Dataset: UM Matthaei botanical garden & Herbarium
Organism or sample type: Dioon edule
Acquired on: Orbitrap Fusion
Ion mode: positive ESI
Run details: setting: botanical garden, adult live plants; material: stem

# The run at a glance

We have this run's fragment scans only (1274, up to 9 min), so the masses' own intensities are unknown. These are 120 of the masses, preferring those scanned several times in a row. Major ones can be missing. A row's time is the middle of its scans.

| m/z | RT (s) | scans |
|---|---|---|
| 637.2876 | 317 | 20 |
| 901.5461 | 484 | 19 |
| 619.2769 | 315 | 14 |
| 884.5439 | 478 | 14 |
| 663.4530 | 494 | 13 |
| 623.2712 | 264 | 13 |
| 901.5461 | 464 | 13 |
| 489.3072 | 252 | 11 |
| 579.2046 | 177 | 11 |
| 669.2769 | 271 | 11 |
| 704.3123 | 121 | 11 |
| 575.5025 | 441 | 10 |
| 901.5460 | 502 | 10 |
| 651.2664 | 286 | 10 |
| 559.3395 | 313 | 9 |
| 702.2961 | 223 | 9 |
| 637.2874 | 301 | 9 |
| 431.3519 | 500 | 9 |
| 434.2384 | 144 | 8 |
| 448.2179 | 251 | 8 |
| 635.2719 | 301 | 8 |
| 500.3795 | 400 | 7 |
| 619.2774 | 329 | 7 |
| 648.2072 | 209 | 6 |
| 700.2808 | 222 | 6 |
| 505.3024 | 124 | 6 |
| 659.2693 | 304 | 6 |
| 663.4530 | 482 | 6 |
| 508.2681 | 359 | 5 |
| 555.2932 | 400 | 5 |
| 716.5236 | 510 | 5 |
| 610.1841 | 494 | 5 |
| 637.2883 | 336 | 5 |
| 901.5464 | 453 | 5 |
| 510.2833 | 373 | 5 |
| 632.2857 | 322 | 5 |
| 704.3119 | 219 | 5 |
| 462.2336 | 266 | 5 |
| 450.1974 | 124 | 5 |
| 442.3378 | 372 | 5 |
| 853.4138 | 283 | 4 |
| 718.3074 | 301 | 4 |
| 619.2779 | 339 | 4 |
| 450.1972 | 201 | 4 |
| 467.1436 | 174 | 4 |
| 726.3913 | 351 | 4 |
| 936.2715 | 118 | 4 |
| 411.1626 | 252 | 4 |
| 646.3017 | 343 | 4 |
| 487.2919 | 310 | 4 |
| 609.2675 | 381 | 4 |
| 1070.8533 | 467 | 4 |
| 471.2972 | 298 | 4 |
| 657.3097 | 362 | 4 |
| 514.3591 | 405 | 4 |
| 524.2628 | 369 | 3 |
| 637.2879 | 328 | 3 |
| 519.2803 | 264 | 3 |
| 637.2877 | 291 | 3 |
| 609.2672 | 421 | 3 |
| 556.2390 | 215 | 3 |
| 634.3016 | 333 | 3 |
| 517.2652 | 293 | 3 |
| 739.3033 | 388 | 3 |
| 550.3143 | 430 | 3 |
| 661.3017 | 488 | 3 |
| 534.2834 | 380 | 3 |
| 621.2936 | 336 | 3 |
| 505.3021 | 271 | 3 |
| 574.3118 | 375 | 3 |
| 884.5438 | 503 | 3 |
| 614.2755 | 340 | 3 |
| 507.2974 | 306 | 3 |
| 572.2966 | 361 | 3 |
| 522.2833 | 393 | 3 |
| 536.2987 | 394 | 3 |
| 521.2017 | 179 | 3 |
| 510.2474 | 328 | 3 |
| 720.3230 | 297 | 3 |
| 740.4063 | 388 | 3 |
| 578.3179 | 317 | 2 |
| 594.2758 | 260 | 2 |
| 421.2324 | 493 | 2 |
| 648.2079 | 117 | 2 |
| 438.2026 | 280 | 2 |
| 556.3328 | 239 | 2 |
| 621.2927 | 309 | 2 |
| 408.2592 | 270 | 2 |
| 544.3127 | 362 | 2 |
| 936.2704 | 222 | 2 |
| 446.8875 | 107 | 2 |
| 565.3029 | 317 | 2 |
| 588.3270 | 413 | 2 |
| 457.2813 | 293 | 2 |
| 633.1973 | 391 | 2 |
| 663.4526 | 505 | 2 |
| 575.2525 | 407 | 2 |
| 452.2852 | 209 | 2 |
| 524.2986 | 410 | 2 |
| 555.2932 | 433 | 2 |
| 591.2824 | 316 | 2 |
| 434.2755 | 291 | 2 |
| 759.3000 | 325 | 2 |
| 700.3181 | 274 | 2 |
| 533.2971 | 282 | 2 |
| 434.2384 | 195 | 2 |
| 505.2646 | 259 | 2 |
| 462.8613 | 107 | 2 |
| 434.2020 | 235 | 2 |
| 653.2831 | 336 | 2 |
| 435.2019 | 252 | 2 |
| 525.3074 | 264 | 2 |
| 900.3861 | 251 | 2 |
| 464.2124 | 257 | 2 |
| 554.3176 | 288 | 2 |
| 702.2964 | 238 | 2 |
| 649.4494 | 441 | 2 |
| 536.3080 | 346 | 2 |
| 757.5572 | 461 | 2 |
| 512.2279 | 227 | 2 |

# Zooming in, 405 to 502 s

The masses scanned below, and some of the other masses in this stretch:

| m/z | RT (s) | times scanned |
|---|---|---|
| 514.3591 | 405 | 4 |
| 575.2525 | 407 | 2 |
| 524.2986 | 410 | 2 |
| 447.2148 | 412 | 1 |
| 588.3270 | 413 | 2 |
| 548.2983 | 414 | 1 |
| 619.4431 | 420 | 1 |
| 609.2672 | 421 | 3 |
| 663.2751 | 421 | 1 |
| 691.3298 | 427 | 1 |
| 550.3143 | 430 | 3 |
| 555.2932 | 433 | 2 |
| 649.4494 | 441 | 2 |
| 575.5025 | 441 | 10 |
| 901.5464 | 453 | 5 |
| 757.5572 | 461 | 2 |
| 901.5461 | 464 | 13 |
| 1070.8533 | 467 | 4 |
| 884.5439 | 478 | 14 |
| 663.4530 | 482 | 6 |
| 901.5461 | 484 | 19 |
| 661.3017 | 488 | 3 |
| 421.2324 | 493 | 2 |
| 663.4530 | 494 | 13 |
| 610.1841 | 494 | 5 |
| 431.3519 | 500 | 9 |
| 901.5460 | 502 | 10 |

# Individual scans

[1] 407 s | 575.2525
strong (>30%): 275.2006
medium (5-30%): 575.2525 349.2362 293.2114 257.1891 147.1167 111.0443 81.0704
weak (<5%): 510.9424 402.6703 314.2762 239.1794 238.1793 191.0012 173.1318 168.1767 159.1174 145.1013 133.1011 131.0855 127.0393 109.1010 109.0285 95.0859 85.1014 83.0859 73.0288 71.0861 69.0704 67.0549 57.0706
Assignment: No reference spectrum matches. No confident formula. By mass alone: 147.1167 C11H15+, 111.0443 C6H7O2+, 81.0704 C6H9+.

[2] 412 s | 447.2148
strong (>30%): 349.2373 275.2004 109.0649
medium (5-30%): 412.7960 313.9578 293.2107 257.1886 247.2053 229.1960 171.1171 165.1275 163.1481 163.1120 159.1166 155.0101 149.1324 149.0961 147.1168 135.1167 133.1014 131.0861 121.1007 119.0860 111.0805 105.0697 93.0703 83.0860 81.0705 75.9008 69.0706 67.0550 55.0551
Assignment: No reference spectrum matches. Tentative formulas, best first: C21H36O8P+ 0.64. If right, neutral C21H35O8P, [M+H]+. Under C21H36O8P+: peaks explained: 349.2373 C21H33O4+, 293.2107 C18H29O3+, 275.2004 C18H27O2+, 247.2053 C17H27O+, 229.1960 C17H25+, 171.1171 C13H15+, 165.1275 C11H17O+, 163.1481 C12H19+, 163.1120 C11H15O+, 159.1166 C12H15+, 155.0101 C3H8O5P+, 149.1324 C11H17+, 149.0961 C10H13O+, 147.1168 C11H15+, 135.1167 C10H15+, 133.1014 C10H13+, 131.0861 C10H11+, 121.1007 C9H13+, 119.0860 C9H11+, 111.0805 C7H11O+, 109.0649 C7H9O+, 105.0697 C8H9+, 93.0703 C7H9+, 83.0860 C6H11+, 81.0705 C6H9+, 69.0706 C5H9+, 67.0550 C5H7+, 55.0551 C4H7+. Losses from the precursor: H3PO4 to 349.2373.

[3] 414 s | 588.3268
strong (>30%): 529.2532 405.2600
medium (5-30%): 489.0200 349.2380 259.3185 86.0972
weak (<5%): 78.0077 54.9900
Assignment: Composition C27H52NNaO9P+; not identified further.

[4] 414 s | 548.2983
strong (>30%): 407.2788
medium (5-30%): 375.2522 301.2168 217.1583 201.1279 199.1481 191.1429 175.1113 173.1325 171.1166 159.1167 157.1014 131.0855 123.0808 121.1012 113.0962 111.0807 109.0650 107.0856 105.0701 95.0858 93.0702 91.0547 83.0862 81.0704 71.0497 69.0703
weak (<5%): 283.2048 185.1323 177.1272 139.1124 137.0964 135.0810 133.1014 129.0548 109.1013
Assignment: Composition C26H47NO9P+; not identified further. This scan alone may not settle the call. Estimated probability 0.95.
Peak formulas, by exact mass: 69.0703 C5H9+; 71.0497 C4H7O+; 81.0704 C6H9+; 83.0862 C6H11+; 91.0547 C7H7+; 93.0702 C7H9+; 95.0858 C7H11+; 105.0701 C8H9+; 107.0856 C8H11+; 109.0650 C7H9O+; 109.1013 C8H13+; 111.0807 C7H11O+; 113.0962 C7H13O+; 121.1012 C9H13+; 123.0808 C8H11O+; 129.0548 C6H9O3+; 131.0855 C10H11+; 133.1014 C10H13+; 135.0810 C9H11O+; 157.1014 C12H13+; 159.1167 C12H15+; 171.1166 C13H15+; 173.1325 C13H17+; 175.1113 C12H15O+; 177.1272 C12H17O+; 185.1323 C14H17+; 191.1429 C13H19O+; 199.1481 C15H19+; 201.1279 C14H17O+; 217.1583 C15H21O+; 283.2048 C20H27O+; 301.2168 C20H29O2+; 375.2522 C23H35O4+; 407.2788 C24H39O5+

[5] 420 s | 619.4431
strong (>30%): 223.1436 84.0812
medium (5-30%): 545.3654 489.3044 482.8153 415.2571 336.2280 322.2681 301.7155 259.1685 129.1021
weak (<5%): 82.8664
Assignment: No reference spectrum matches. No confident formula. By mass alone: 129.1021 C6H13N2O+, 84.0812 C5H10N+. Often a marker: 84.0812 (lysine or pipecolate immonium); isomers are possible.

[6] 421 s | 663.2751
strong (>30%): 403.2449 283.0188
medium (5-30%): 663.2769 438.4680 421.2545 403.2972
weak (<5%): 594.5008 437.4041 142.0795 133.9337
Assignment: Tentative composition C28H49NaO14P+. This ion alone may not settle the call. Estimated probability 0.73.
Peak formulas, by exact mass: 283.0188 C6H13NaO9P+; 663.2769 precursor

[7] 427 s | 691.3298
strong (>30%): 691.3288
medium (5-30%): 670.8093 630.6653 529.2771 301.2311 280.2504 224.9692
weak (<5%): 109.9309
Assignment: Tentative composition C34H52NaO13+.

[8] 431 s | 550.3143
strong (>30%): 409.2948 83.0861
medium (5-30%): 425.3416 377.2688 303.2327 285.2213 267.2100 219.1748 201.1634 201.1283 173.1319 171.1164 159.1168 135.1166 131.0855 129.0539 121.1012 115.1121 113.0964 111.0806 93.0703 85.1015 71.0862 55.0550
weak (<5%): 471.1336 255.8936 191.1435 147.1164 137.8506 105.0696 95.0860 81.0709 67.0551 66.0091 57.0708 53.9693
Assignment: Tentative composition C26H49NO9P+. This scan alone may not settle the call. Estimated probability 0.73.
Peak formulas, by exact mass: 55.0550 C4H7+; 67.0551 C5H7+; 71.0862 C5H11+; 83.0861 C6H11+; 85.1015 C6H13+; 93.0703 C7H9+; 95.0860 C7H11+; 111.0806 C7H11O+; 113.0964 C7H13O+; 115.1121 C7H15O+; 121.1012 C9H13+; 129.0539 C6H9O3+; 131.0855 C10H11+; 135.1166 C10H15+; 147.1164 C11H15+; 159.1168 C12H15+; 171.1164 C13H15+; 173.1319 C13H17+; 191.1435 C13H19O+; 201.1283 C14H17O+; 201.1634 C15H21+; 219.1748 C15H23O+; 267.2100 C20H27+; 285.2213 C20H29O+; 303.2327 C20H31O2+; 377.2688 C23H37O4+; 409.2948 C24H41O5+

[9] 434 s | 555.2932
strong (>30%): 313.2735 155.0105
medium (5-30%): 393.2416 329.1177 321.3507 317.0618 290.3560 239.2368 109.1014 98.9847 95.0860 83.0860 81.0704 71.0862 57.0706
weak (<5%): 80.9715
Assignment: Probably LPI 16:0, C25H49O12P, as [M+H-H2O]+. Estimated probability 0.71.
Peak formulas, by exact mass: 57.0706 C4H9+; 71.0862 C5H11+; 81.0704 C6H9+; 83.0860 C6H11+; 95.0860 C7H11+; 98.9847 H4O4P+; 109.1014 C8H13+; 155.0105 C3H8O5P+; 239.2368 C16H31O+; 313.2735 C19H37O3+; 321.3507 C23H45+

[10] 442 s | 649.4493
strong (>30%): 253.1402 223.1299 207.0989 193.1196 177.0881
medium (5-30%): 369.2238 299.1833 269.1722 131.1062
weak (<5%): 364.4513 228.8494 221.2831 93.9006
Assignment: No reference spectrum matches. No confident formula.

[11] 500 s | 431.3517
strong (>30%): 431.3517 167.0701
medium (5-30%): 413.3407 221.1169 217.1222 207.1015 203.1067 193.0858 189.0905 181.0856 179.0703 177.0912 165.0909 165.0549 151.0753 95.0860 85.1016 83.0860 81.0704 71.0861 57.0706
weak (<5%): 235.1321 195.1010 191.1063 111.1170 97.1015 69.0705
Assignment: Composition C28H47O3+; not identified further. Estimated probability 0.99. Class: Prenol lipids.
Peak formulas, by exact mass: 57.0706 C4H9+; 69.0705 C5H9+; 71.0861 C5H11+; 81.0704 C6H9+; 83.0860 C6H11+; 85.1016 C6H13+; 95.0860 C7H11+; 97.1015 C7H13+; 111.1170 C8H15+; 151.0753 C9H11O2+; 165.0549 C9H9O3+; 165.0909 C10H13O2+; 167.0701 C9H11O3+; 177.0912 C11H13O2+; 179.0703 C10H11O3+; 181.0856 C10H13O3+; 189.0905 C12H13O2+; 193.0858 C11H13O3+; 203.1067 C13H15O2+; 207.1015 C12H15O3+; 217.1222 C14H17O2+; 221.1169 C13H17O3+; 235.1321 C14H19O3+; 413.3407 C28H45O2+ loss of H2O; 431.3517 precursor

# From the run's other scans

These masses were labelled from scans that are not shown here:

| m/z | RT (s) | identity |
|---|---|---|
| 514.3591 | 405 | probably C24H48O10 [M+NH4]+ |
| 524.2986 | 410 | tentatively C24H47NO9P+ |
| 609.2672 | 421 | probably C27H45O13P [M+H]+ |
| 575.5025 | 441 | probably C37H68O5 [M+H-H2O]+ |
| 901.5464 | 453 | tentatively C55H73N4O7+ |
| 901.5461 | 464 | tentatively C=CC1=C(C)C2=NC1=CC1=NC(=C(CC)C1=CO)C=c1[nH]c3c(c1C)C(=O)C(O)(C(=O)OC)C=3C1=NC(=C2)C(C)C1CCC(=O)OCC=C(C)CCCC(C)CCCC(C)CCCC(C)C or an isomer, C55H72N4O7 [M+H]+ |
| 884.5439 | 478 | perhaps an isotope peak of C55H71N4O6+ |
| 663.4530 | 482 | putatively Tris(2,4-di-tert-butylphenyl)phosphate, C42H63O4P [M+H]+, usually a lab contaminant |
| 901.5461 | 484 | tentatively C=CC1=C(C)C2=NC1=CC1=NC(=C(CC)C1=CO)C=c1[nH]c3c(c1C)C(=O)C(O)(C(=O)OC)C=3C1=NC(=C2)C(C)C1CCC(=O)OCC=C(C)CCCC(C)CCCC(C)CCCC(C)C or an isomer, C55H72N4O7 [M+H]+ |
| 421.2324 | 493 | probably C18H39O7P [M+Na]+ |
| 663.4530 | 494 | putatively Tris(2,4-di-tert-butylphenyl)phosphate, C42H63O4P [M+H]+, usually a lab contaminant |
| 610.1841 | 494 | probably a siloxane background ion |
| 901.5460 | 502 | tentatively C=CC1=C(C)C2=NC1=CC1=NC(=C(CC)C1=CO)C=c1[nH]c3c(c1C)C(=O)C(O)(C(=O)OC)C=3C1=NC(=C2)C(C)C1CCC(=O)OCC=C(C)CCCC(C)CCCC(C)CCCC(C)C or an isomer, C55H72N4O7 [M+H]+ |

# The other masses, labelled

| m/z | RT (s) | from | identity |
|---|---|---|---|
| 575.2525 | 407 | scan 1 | not assigned |
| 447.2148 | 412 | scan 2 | not assigned |
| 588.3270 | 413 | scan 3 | probably C27H52NNaO9P+ |
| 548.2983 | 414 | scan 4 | probably C26H47NO9P+ |
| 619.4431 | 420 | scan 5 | not assigned |
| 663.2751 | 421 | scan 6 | tentatively C28H49NaO14P+ |
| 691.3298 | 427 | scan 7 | tentatively C34H52NaO13+ |
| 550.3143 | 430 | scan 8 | tentatively C26H49NO9P+ |
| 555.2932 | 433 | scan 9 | likely LPI 16:0, C25H49O12P [M+H-H2O]+ |
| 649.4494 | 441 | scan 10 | not assigned |
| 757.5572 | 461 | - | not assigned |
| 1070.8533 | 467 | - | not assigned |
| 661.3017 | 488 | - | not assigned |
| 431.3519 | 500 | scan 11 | C28H47O3+ |